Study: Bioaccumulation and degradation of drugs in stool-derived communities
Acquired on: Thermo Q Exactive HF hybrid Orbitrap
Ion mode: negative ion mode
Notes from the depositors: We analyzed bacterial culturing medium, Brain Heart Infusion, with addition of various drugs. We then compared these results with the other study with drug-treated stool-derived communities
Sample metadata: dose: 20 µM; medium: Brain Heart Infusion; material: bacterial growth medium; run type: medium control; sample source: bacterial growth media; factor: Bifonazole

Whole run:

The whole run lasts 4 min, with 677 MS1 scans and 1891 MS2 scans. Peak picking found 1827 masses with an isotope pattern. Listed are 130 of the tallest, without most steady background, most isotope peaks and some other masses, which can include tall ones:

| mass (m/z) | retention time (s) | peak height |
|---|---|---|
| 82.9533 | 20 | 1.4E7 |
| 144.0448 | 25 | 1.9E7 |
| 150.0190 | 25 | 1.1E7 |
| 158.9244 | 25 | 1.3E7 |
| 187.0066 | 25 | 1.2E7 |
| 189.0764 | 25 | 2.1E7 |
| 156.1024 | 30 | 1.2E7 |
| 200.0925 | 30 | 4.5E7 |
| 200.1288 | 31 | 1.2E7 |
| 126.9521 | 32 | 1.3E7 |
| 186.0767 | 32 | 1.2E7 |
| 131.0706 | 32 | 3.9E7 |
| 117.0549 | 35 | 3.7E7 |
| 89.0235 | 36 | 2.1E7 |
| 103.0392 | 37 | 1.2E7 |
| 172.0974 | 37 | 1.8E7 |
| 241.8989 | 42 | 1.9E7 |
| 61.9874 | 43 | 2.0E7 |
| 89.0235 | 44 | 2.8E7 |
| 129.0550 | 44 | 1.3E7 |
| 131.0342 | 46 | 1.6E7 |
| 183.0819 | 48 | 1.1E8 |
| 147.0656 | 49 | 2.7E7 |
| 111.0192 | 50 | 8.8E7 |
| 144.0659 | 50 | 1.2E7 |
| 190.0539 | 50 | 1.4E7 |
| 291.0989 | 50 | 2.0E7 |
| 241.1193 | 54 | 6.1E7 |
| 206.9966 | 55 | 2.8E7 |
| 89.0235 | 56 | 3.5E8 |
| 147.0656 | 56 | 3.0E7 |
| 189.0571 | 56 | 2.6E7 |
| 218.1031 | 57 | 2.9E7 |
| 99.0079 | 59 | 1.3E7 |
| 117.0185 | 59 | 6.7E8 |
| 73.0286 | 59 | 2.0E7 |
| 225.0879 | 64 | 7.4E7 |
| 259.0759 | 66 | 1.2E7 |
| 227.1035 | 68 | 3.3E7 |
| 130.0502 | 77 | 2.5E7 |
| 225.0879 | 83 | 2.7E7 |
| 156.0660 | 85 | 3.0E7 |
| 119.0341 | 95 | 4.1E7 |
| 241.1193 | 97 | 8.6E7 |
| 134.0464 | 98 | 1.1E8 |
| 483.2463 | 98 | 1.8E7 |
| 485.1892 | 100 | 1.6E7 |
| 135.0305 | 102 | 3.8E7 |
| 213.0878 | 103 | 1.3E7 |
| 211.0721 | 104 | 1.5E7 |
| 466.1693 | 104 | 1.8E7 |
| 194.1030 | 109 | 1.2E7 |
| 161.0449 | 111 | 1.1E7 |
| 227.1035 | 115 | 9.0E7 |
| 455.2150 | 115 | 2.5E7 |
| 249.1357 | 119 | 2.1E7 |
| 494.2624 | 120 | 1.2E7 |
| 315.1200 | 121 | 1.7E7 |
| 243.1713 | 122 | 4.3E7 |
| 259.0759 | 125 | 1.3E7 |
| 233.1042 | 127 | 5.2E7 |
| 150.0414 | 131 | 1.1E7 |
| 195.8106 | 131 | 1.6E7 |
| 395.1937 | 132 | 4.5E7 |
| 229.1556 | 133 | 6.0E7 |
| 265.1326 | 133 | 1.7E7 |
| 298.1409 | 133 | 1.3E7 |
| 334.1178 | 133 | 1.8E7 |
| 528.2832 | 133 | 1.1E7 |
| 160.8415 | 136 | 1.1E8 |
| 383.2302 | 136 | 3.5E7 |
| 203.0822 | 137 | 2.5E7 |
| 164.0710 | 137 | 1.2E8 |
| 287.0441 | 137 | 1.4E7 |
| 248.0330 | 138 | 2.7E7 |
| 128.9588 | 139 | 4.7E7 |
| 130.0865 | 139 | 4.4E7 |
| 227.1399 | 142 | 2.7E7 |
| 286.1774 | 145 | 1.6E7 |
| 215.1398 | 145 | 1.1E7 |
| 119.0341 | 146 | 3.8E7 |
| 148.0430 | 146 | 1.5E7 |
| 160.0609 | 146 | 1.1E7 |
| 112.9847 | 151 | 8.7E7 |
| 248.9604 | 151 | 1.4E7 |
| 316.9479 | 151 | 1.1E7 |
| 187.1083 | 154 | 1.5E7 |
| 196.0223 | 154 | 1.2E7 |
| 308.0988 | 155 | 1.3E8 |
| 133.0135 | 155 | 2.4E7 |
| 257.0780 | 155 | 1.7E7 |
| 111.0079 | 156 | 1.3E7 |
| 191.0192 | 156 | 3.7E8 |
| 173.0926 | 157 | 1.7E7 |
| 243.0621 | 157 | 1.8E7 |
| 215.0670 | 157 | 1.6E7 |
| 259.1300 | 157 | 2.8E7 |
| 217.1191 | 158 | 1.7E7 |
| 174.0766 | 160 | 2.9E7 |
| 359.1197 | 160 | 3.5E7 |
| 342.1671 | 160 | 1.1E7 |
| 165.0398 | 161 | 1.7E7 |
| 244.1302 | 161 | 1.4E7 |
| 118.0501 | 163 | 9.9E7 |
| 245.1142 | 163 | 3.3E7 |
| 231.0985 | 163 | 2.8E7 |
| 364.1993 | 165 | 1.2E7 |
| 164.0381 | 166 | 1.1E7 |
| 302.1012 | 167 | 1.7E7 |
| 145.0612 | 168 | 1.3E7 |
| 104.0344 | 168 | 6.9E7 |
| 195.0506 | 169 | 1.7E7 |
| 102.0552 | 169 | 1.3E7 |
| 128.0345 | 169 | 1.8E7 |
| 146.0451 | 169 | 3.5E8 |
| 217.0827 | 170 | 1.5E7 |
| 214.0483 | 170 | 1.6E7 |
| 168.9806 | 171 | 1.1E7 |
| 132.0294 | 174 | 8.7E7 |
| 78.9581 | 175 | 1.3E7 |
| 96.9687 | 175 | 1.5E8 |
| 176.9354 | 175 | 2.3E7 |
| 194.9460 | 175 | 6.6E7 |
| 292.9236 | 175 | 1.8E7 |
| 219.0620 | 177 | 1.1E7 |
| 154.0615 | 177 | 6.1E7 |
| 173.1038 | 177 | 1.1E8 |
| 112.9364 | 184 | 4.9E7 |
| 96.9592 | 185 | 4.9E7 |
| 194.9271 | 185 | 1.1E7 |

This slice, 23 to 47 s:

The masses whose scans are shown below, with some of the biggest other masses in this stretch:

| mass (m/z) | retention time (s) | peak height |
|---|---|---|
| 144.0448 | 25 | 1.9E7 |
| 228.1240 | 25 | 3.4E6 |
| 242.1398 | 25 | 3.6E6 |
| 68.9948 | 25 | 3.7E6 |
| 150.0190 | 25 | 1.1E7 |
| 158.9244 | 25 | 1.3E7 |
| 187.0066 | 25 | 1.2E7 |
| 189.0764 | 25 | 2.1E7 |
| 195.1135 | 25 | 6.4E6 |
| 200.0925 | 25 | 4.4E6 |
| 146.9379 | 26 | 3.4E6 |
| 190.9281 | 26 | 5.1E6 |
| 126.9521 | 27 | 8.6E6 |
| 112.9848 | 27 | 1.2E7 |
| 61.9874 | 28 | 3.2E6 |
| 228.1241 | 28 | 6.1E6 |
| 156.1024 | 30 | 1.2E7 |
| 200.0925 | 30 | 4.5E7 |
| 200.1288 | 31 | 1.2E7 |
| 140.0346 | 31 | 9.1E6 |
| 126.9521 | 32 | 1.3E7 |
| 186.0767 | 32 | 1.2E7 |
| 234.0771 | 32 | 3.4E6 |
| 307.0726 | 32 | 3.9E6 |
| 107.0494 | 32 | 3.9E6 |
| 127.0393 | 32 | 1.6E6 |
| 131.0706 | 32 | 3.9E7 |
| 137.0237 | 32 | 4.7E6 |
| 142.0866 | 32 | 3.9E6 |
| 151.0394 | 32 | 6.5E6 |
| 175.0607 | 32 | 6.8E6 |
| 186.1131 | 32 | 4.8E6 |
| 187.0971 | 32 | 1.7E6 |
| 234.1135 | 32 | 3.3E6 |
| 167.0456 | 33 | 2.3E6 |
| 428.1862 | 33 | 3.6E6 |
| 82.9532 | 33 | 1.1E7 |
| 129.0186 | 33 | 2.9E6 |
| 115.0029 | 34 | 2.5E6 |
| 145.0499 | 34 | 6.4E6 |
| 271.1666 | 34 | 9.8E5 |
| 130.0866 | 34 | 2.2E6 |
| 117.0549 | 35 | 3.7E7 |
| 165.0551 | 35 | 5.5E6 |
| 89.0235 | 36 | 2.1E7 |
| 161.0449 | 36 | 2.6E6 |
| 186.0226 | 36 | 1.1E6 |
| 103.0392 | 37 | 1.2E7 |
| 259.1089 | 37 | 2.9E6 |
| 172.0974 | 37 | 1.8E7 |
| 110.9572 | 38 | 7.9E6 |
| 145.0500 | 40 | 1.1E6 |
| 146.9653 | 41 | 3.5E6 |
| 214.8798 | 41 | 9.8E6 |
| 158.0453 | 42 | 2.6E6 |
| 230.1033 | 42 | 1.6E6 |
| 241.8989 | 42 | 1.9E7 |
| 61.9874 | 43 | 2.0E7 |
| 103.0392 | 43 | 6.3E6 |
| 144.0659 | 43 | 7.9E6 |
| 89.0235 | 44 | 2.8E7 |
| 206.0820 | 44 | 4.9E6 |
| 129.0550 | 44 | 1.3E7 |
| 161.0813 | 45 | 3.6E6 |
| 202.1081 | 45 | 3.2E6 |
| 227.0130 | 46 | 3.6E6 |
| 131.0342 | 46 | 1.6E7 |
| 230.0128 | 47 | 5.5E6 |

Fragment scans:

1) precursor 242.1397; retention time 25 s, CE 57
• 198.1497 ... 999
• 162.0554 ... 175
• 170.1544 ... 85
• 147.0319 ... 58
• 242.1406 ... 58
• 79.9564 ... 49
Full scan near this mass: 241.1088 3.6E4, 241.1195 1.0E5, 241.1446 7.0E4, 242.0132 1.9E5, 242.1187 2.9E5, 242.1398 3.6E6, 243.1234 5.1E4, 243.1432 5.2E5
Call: Ion formula probably C12H20NO4-.
Assigned peaks:
- 162.0554 = C9H8NO2-
- 170.1544 = C10H20NO- (C2O3 lost)
- 198.1497 = C11H20NO2- (CO2 lost)
- 242.1406 = C12H20NO4- precursor

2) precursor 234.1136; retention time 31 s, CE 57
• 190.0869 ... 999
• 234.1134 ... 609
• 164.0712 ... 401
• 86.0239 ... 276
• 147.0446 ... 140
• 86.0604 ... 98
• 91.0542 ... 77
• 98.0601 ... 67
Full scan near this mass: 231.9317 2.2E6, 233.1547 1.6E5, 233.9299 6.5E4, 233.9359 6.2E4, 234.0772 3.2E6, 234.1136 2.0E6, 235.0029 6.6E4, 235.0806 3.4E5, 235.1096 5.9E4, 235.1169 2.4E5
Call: [M-H]- of C13H17NO3, probably Phe-C4:0, CCCC(=O)NC(Cc1ccccc1)C(=O)O. Likely class: Carboxylic acids and derivatives. The spectrum may be mixed.
Ranked candidates for C13H17NO3 [M-H]-:
- Phe-C4:0, CCCC(=O)NC(Cc1ccccc1)C(=O)O: 0.75
- 2-(2-methylpropanoylamino)-3-phenylpropanoic acid, CC(C)C(=O)NC(Cc1ccccc1)C(=O)O: 0.10
- none of these: 0.15
Assigned peaks:
- 86.0239 = C3H4NO2-
- 86.0604 = C4H8NO-
- 91.0542 = C7H7-
- 98.0601 = C5H8NO-
- 147.0446 = C9H7O2- (C4H9NO lost)
- 164.0712 = C9H10NO2- (C4H6O lost)
- 190.0869 = C11H12NO2- (C2H4O lost)
- 234.1134 = C13H16NO3- precursor

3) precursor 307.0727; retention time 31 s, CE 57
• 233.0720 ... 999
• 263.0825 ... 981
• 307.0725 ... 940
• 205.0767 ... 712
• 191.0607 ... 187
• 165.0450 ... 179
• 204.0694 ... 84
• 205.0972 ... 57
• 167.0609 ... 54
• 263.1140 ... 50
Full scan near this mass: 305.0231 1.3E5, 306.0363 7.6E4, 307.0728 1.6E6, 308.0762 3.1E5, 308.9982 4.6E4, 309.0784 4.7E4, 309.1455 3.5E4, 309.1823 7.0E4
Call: [M-H]- of C17H12N2O4, probably Flazin, O=C(O)c1cc2c([nH]c3ccccc32)c(-c2ccc(CO)o2)n1.
Ranked candidates for C17H12N2O4 [M-H]-:
- Flazin, O=C(O)c1cc2c([nH]c3ccccc32)c(-c2ccc(CO)o2)n1: 0.75
- none of these: 0.25
Assigned peaks:
- 167.0609 = C11H7N2-
- 191.0607 = C13H7N2-
- 205.0767 = C14H9N2-
- 233.0720 = C15H9N2O- (C2H2O3 lost)
- 263.0825 = C16H11N2O2- (CO2 lost)
- 307.0725 = C17H11N2O4- precursor

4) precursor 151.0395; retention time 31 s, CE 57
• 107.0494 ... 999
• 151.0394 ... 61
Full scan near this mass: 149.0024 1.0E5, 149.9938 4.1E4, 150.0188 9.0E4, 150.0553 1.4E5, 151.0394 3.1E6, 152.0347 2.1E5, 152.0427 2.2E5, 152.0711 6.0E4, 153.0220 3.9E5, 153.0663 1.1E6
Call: Ion C8H7O3-, likely [M-H]- of C8H8O3; structure open.
Ranked candidates for C8H8O3 [M-H]-:
- 4-hydroxy-3-methylbenzoic acid, Cc1cc(C(=O)O)ccc1O: 0.28
- 3-Methylsalicylic acid, Cc1cccc(C(=O)O)c1O: 0.06
- 2-Hydroxyphenylacetic acid, O=C(O)Cc1ccccc1O: 0.06
- 6-Methylsalicylic acid, Cc1cccc(O)c1C(=O)O: 0.05
- 5-Methylsalicylic acid, Cc1ccc(O)c(C(=O)O)c1: 0.05
- none of these: 0.50
Assigned peaks:
- 107.0494 = C7H7O- (CO2 lost)
- 151.0394 = C8H7O3- precursor

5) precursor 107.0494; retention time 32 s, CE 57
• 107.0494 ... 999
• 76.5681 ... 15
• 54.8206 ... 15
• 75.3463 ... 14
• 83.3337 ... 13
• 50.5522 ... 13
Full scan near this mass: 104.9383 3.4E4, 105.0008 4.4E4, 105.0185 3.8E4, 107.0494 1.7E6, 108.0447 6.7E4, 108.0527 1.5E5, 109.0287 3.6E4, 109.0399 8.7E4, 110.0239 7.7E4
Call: Comes out with scan 4, which has this ion among its fragments, so it may be a piece formed before the scan. From this scan alone: Ion formula probably C7H7O-. Possibly formed in the source.

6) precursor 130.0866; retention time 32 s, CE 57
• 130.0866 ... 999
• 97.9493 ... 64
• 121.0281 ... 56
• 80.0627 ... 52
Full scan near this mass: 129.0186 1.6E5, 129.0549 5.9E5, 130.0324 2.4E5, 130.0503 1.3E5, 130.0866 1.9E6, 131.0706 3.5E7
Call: Ion formula probably C6H12NO2-.

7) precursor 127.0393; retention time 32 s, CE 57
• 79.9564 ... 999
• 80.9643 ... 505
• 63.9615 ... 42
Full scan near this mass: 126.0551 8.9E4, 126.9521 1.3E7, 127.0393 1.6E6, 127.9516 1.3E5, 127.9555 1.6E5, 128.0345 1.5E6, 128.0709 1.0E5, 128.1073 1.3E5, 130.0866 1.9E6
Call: Reads as inorganic or metal-containing ion. The spectrum may be mixed.

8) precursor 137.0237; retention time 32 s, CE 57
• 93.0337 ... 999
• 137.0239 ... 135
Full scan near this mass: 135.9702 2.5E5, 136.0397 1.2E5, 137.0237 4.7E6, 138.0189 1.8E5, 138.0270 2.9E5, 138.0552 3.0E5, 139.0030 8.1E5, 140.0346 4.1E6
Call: Tentatively Salicylic acid, O=C(O)c1ccccc1O (C7H6O3, [M-H]-).
Ranked candidates for C7H6O3 [M-H]-:
- Salicylic acid, O=C(O)c1ccccc1O: 0.54
- 4-Hydroxybenzoic acid, O=C(O)c1ccc(O)cc1: 0.13
- 5-oxocyclohexa-1,3-diene-1-carboxylic acid, O=C1C=CC=C(C(=O)O)C1: 0.04
- none of these: 0.29
Assigned peaks:
- 93.0337 = C6H5O- (CO2 lost)
- 137.0239 = C7H5O3- precursor

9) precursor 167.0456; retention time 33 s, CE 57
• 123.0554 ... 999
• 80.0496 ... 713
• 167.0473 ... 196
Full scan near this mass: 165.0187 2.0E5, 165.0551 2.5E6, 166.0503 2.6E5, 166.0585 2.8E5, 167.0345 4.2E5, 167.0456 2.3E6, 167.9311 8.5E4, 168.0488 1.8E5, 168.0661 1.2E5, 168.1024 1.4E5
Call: Ion C7H7N2O3-, likely [M-H]- of C7H8N2O3; structure open.
Assigned peaks:
- 80.0496 = C5H6N- (C2HNO3 lost)
- 123.0554 = C6H7N2O- (CO2 lost)

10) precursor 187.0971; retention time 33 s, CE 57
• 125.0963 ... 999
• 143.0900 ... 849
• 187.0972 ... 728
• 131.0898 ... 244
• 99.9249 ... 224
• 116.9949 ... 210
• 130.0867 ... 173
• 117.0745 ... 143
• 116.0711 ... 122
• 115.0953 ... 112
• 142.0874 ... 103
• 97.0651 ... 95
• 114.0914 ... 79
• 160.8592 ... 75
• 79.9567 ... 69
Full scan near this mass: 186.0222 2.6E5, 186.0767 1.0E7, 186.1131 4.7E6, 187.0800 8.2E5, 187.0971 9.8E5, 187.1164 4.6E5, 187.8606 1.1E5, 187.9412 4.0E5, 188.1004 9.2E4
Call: [M-H]- of C9H16O4, probably Azelaic acid, O=C(O)CCCCCCCC(=O)O. The spectrum may be mixed.

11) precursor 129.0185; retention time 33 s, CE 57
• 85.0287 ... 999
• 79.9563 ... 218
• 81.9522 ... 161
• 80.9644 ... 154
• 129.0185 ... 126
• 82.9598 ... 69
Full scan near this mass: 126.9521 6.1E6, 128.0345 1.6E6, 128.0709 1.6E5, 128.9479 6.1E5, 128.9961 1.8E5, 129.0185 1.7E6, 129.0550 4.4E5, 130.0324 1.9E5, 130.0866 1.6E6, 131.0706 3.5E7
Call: Ion C5H5O4-, likely [M-H]- of C5H6O4; structure open.
Ranked candidates for C5H6O4 [M-H]-:
- Citraconic acid, CC(=CC(=O)O)C(=O)O: 0.11
- Itaconic acid, C=C(CC(=O)O)C(=O)O: 0.07
- 2-(4-oxooxetan-2-yl)acetic acid, O=C(O)CC1CC(=O)O1: 0.05
- 3-acetyloxirane-2-carboxylic acid, CC(=O)C1OC1C(=O)O: 0.03
- none of these: 0.74
Assigned peaks:
- 85.0287 = C4H5O2- (CO2 lost)
- 129.0185 = C5H5O4- precursor

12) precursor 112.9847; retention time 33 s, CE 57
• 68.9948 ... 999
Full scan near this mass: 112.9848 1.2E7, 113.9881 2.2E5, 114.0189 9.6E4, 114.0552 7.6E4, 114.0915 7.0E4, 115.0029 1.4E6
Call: [M-H]- of C2HF3O2, probably Trifluoroacetic acid, O=C(O)C(F)(F)F. Likely class: Carboxylic acids and derivatives. This scan alone may not settle the call.
Ranked candidates for C2HF3O2 [M-H]-:
- Trifluoroacetic acid, O=C(O)C(F)(F)F: 0.78
- none of these: 0.22
Assigned peaks:
- 68.9948 = CF3- (CO2 lost)

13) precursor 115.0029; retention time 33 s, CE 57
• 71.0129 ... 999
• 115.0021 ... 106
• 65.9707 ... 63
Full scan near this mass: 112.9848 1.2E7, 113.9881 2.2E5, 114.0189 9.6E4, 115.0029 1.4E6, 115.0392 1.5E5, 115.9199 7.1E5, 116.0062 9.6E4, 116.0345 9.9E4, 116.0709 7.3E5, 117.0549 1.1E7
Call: The ion is C4H3O4-. This scan alone may not settle the call.
Assigned peaks:
- 71.0129 = C3H3O2- (CO2 lost)
- 115.0021 = C4H3O4- precursor

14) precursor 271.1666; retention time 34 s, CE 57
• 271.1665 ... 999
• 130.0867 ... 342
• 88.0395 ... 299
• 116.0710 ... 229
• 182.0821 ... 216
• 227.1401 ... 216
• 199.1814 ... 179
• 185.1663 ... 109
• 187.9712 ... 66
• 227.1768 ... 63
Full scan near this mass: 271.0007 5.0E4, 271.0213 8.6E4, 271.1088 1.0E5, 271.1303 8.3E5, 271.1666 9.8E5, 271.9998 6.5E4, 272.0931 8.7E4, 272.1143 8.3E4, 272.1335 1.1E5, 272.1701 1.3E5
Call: Ion formula probably C13H23N2O4-. Likely class: Carboxylic acids and derivatives. The spectrum may be mixed.
Ranked candidates for C13H24N2O4 [M-H]-:
- CC(=O)NC(C(=O)NC(CC(C)C)C(=O)O)C(C)C: 0.07
- CC(=O)NC(CC(C)C)C(=O)NC(C(=O)O)C(C)C: 0.05
- none of these: 0.88
Assigned peaks:
- 88.0395 = C3H6NO2-
- 116.0710 = C5H10NO2-
- 130.0867 = C6H12NO2-
- 182.0821 = C9H12NO3- (C4H11NO lost)
- 199.1814 = C11H23N2O- (C2O3 lost)
- 227.1401 = C11H19N2O3- (C2H4O lost)
- 271.1665 = C13H23N2O4- precursor

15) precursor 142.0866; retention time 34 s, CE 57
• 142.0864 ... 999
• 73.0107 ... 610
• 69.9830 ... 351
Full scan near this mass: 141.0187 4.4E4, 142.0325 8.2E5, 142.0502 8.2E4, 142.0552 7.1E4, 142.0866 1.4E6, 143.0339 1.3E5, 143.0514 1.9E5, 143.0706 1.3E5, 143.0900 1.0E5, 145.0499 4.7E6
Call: The ion is C7H12NO2-. This scan alone may not settle the call.

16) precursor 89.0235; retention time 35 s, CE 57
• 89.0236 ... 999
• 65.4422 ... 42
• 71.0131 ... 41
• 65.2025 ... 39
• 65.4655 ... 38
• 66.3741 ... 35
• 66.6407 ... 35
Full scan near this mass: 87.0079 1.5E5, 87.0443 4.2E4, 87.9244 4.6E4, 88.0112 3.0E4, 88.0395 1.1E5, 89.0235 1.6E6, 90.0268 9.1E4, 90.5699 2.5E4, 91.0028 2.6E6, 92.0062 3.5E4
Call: The ion is C3H5O3-. This scan alone may not settle the call.

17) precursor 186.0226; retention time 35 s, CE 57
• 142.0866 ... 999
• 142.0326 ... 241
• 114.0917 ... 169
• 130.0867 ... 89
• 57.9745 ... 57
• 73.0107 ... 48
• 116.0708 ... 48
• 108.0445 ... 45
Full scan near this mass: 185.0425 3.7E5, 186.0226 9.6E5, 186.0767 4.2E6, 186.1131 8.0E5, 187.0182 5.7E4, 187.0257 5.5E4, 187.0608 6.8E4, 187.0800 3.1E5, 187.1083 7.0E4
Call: Ion formula probably C7H8NO3S-. Some main peaks are unassigned, so the spectrum may be mixed. The spectrum may be mixed.

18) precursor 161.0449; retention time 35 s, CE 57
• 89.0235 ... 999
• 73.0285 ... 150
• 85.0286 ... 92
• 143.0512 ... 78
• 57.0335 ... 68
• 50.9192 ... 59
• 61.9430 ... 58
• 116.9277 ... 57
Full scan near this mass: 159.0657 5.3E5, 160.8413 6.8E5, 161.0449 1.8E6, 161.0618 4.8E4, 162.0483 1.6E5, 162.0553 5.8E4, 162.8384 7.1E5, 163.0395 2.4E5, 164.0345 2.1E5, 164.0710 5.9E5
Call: The ion is C6H9O5-.
Assigned peaks:
- 57.0335 = C3H5O-
- 73.0285 = C3H5O2- (C3H4O3 lost)
- 85.0286 = C4H5O2- (C2H4O3 lost)
- 89.0235 = C3H5O3- (C3H4O2 lost)

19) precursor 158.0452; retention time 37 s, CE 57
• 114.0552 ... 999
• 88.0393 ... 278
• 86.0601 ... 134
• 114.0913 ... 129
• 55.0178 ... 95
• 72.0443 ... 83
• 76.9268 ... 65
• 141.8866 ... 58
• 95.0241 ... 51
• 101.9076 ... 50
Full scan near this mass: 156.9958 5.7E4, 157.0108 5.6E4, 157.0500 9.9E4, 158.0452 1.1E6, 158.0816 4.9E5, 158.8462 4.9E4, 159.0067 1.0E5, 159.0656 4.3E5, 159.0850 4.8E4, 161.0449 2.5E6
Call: Ion C6H8NO4-, likely [M-H]- of C6H9NO4; structure open.
Ranked candidates for C6H9NO4 [M-H]-:
- 2-(2-oxopropanoylamino)propanoic acid, CC(=O)C(=O)NC(C)C(=O)O: 0.30
- none of these: 0.70
Assigned peaks:
- 55.0178 = C3H3O-
- 72.0443 = C3H6NO- (C3H2O3 lost)
- 86.0601 = C4H8NO- (C2O3 lost)
- 88.0393 = C3H6NO2- (C3H2O2 lost)
- 114.0552 = C5H8NO2- (CO2 lost)

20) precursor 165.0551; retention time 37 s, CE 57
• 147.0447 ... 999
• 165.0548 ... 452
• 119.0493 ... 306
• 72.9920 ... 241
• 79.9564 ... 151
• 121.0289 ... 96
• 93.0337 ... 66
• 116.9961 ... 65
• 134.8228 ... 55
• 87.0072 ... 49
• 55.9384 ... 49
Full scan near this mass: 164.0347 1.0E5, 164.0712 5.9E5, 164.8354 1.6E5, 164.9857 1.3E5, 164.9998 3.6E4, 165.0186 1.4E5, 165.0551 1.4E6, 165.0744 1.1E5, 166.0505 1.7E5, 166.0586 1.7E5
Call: The ion is C9H9O3-.
Assigned peaks:
- 72.9920 = C2HO3- (C7H8 lost)
- 87.0072 = C3H3O3- (C6H6 lost)
- 93.0337 = C6H5O- (C3H4O2 lost)
- 119.0493 = C8H7O- (CH2O2 lost)
- 121.0289 = C7H5O2- (C2H4O lost)
- 147.0447 = C9H7O2- (H2O lost)
- 165.0548 = C9H9O3- precursor

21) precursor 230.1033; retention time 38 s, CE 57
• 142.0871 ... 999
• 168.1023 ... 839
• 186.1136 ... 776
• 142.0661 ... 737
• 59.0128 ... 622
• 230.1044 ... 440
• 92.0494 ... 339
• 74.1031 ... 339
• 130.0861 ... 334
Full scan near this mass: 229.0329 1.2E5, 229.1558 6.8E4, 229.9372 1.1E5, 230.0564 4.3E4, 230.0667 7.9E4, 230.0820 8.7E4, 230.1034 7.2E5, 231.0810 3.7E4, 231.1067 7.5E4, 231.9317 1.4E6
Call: Ion C10H16NO5-, likely [M-H]- of C10H17NO5; structure open. Likely class: Carboxylic acids and derivatives.
Assigned peaks:
- 59.0128 = C2H3O2-
- 92.0494 = C6H6N-
- 130.0861 = C6H12NO2-
- 142.0871 = C7H12NO2- (C3H4O3 lost)
- 168.1023 = C9H14NO2- (CH2O3 lost)
- 186.1136 = C9H16NO3- (CO2 lost)

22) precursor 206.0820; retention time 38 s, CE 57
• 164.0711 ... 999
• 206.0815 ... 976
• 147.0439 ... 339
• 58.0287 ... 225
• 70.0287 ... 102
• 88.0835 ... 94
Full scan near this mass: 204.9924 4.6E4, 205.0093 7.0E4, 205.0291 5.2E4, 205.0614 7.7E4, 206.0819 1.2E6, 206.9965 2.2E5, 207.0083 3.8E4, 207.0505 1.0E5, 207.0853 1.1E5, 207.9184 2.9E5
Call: The ion is C11H12NO3-. Likely class: Carboxylic acids and derivatives.
Assigned peaks:
- 58.0287 = C2H4NO-
- 70.0287 = C3H4NO-
- 147.0439 = C9H7O2- (C2H5NO lost)
- 164.0711 = C9H10NO2- (C2H2O lost)
- 206.0815 = C11H12NO3- precursor

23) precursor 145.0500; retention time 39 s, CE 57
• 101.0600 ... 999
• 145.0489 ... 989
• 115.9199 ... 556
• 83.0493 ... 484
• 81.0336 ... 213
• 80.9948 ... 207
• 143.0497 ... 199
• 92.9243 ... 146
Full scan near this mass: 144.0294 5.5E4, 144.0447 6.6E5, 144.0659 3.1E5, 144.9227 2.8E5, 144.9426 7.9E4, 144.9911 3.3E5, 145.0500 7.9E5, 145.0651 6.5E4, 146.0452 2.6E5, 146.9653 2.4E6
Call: The ion is C6H9O4-.
Assigned peaks:
- 81.0336 = C5H5O- (CH2O2 + H2O lost)
- 83.0493 = C5H7O- (CH2O3 lost)
- 101.0600 = C5H9O2- (CO2 lost)
- 145.0489 = C6H9O4- precursor

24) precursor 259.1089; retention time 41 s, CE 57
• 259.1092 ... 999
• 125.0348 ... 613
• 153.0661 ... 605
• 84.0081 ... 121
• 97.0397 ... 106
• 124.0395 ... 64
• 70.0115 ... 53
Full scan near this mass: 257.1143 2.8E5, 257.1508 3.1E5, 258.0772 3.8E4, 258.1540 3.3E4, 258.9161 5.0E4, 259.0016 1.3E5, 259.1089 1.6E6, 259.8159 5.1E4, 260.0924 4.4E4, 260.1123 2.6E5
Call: C14H16N2O3, seen as [M-H]-. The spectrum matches cyclo(tyrosyl-prolyl), O=C1C(Cc2ccc(O)cc2)N=C(O)C2CCCN12 (MSI level 2). Compound class: Carboxylic acids and derivatives.
Assigned peaks:
- 84.0081 = C3H2NO2-
- 97.0397 = C4H5N2O-
- 124.0395 = C6H6NO2-
- 125.0348 = C5H5N2O2-
- 153.0661 = C7H9N2O2-
- 259.1092 = C14H15N2O3- precursor

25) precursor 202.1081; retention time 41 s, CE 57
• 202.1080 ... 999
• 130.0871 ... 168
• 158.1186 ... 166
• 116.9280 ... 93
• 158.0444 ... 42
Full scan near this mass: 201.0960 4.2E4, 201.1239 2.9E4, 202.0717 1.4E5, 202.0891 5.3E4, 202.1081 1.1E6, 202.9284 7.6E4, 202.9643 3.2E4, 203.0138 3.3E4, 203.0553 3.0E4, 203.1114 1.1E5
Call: Ion C9H16NO4-, likely [M-H]- of C9H17NO4; structure open. Likely class: Carboxylic acids and derivatives.
Assigned peaks:
- 130.0871 = C6H12NO2- (C3H4O2 lost)
- 158.0444 = C6H8NO4- (C3H8 lost)
- 158.1186 = C8H16NO2- (CO2 lost)
- 202.1080 = C9H16NO4- precursor

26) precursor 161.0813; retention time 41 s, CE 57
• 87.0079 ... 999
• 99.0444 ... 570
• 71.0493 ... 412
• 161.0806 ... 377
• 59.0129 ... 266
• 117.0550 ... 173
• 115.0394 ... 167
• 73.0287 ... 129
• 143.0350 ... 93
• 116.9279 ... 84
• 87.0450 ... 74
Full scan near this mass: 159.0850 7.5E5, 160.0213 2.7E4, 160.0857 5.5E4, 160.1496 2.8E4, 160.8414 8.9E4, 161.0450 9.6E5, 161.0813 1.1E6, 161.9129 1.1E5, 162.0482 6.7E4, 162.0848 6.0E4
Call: The ion is C7H13O4-.
Assigned peaks:
- 59.0129 = C2H3O2-
- 71.0493 = C4H7O- (C3H6O3 lost)
- 73.0287 = C3H5O2- (C4H8O2 lost)
- 87.0079 = C3H3O3- (C4H10O lost)
- 87.0450 = C4H7O2- (C3H6O2 lost)
- 99.0444 = C5H7O2- (C2H6O2 lost)
- 115.0394 = C5H7O3- (C2H6O lost)
- 117.0550 = C5H9O3- (C2H4O lost)
- 161.0806 = C7H13O4- precursor

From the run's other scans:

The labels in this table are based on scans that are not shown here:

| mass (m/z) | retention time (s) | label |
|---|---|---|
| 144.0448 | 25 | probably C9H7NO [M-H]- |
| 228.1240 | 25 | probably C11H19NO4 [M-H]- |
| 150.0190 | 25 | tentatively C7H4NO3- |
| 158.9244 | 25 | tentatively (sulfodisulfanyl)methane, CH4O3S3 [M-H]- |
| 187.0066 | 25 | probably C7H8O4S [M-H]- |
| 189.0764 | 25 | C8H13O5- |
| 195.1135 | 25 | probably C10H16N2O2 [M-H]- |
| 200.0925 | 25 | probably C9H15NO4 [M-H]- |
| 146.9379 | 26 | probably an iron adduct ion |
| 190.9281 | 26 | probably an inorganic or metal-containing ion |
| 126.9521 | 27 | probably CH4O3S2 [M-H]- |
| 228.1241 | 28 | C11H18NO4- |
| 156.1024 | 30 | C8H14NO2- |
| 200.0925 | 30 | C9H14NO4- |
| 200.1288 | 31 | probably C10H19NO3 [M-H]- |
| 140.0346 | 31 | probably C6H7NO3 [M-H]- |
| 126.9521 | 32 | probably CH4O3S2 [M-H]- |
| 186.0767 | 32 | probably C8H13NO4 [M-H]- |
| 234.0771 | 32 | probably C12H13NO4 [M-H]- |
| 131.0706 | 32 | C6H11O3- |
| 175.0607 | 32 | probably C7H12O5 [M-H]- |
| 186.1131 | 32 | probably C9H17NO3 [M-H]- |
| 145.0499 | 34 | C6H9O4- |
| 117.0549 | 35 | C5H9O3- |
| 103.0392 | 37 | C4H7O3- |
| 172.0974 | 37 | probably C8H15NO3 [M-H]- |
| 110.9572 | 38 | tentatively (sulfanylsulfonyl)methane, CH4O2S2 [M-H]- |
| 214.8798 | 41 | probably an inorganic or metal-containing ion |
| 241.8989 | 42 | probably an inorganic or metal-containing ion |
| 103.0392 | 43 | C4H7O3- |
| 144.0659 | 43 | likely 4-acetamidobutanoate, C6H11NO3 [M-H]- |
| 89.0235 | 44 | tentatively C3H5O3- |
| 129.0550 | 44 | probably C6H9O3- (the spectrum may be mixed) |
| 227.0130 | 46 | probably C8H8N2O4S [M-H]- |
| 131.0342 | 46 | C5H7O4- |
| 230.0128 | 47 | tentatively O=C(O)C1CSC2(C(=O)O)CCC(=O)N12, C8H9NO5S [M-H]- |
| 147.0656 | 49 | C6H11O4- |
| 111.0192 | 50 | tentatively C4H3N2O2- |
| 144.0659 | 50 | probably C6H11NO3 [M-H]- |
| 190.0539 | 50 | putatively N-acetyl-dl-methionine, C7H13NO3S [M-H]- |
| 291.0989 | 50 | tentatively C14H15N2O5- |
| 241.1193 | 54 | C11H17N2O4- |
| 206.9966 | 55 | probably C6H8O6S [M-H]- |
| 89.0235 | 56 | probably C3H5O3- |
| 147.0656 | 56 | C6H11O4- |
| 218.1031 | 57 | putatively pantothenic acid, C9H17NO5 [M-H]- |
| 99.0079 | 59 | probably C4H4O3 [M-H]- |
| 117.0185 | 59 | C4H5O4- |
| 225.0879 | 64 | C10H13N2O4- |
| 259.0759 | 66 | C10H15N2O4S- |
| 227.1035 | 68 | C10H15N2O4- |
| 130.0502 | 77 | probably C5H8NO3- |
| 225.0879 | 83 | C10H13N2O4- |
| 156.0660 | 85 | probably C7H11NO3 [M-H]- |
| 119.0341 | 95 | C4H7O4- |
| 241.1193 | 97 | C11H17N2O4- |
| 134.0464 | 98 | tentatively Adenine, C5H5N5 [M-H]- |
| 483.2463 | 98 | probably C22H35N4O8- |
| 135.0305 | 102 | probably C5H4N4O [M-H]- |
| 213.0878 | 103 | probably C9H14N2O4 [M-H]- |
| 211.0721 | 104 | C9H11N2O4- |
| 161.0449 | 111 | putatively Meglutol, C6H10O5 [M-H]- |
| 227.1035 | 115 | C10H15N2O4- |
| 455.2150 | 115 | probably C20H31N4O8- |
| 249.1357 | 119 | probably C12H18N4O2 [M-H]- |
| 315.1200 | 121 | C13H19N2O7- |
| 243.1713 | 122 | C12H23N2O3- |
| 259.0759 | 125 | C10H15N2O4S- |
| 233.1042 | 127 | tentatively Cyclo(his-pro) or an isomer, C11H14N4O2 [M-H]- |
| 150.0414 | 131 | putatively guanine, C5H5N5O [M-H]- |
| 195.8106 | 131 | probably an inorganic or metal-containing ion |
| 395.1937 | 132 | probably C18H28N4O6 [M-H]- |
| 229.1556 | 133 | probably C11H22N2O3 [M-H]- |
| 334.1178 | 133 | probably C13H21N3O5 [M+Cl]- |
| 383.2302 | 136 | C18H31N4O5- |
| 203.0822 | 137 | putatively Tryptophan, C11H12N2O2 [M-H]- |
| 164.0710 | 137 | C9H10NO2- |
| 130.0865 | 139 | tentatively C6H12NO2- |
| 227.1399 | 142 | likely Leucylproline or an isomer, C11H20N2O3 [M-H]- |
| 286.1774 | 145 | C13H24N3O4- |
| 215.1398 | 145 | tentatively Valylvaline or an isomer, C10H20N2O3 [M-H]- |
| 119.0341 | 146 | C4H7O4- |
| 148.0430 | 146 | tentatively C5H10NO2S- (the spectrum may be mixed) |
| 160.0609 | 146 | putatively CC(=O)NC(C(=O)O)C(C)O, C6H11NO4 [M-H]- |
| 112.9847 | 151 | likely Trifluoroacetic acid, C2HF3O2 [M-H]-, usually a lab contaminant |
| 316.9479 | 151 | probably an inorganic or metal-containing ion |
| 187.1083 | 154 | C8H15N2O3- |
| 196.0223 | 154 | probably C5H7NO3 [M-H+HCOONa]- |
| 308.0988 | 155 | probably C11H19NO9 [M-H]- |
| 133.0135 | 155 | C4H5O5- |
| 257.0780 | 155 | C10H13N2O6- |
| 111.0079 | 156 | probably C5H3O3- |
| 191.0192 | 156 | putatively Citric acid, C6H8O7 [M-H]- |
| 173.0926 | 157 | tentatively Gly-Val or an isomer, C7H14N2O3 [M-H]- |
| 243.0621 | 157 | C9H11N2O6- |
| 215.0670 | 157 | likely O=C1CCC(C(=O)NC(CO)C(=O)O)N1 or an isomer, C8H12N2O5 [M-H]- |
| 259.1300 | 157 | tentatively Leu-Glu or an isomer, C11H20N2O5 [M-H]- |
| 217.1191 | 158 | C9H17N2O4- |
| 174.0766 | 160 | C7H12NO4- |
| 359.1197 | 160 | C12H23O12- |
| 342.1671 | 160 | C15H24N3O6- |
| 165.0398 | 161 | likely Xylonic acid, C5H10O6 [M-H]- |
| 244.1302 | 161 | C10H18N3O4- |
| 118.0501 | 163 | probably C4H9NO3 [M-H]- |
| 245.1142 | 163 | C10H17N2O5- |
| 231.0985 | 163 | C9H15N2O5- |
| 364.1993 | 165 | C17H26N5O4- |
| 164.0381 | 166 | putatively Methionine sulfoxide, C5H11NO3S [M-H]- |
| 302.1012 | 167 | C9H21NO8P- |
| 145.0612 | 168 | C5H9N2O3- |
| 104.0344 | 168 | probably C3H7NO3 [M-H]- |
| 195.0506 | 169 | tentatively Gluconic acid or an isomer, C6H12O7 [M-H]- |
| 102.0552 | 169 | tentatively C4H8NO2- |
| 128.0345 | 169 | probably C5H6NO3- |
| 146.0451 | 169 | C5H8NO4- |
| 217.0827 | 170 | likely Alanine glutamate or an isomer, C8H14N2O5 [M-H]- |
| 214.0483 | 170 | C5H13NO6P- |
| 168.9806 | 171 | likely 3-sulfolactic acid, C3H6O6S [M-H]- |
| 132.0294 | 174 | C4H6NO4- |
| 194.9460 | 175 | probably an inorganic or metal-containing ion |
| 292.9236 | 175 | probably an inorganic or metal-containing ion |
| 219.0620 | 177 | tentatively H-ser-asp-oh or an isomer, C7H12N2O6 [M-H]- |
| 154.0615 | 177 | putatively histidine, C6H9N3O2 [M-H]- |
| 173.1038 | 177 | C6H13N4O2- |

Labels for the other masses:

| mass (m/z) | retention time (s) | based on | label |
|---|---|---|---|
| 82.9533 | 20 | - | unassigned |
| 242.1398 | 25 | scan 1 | tentatively C12H20NO4- |
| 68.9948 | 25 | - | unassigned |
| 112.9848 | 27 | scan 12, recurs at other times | likely Trifluoroacetic acid, C2HF3O2 [M-H]-, usually a lab contaminant (perhaps background, or a peak's tail) |
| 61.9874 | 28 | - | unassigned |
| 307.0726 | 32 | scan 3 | likely Flazin, C17H12N2O4 [M-H]- |
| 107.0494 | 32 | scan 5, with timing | C7H7O-, probably an in-source fragment of the molecule that gives 151.0394 (C8H8O3) |
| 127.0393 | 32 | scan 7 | probably an inorganic or metal-containing ion |
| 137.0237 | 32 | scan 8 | tentatively Salicylic acid, C7H6O3 [M-H]- |
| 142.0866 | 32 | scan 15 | probably C7H12NO2- |
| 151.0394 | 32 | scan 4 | probably C8H8O3 [M-H]- |
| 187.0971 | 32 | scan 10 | likely Azelaic acid, C9H16O4 [M-H]- (the spectrum may be mixed) |
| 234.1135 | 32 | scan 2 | likely Phe-C4:0, C13H17NO3 [M-H]- (the spectrum may be mixed) |
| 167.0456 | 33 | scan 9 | probably C7H8N2O3 [M-H]- |
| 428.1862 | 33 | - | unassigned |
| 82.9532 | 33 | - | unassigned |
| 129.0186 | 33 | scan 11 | probably C5H6O4 [M-H]- |
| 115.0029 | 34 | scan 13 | probably C4H3O4- |
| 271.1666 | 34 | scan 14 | tentatively C13H23N2O4- (the spectrum may be mixed) |
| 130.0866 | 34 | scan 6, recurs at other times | tentatively C6H12NO2- (perhaps background, or a peak's tail) |
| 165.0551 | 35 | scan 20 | C9H9O3- |
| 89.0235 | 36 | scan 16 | probably C3H5O3- |
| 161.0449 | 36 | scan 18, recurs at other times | C6H9O5- (perhaps background, or a peak's tail) |
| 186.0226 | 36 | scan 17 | tentatively C7H8NO3S- (the spectrum may be mixed) |
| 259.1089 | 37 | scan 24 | putatively cyclo(tyrosyl-prolyl), C14H16N2O3 [M-H]- |
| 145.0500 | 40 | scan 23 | C6H9O4- |
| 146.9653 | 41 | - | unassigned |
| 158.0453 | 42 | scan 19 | probably C6H9NO4 [M-H]- |
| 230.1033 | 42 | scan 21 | probably C10H17NO5 [M-H]- |
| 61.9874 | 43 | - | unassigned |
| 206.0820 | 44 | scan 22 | C11H12NO3- |
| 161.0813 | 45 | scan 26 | C7H13O4- |
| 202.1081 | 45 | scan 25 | probably C9H17NO4 [M-H]- |
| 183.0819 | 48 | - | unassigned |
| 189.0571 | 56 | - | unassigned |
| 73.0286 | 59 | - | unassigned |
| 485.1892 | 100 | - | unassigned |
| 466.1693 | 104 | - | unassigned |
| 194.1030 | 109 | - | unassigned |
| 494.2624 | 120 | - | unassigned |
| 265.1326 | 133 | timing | probably [M+Cl]- of the molecule that gives 229.1556 (C11H22N2O3) |
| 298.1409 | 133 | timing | probably [M-H]- of the molecule that gives 334.1178 (C13H21N3O5) |
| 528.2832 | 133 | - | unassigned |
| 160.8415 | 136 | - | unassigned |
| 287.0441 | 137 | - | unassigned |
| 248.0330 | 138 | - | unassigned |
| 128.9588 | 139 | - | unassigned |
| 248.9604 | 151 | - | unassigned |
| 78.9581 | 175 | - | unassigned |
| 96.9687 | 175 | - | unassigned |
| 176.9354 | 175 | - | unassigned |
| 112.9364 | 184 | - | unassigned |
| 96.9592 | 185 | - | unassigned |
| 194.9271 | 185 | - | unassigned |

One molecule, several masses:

- At 32 s, 2 masses probably come from one molecule, C8H8O3: 151.0394 [M-H]- and 107.0494 fragment.
- At 133 s, 2 masses probably come from one molecule, C11H22N2O3: 229.1556 [M-H]- and 265.1326 [M+Cl]-.
- At 133 s, 2 masses probably come from one molecule, C13H21N3O5: 334.1178 [M+Cl]- and 298.1409 [M-H]-.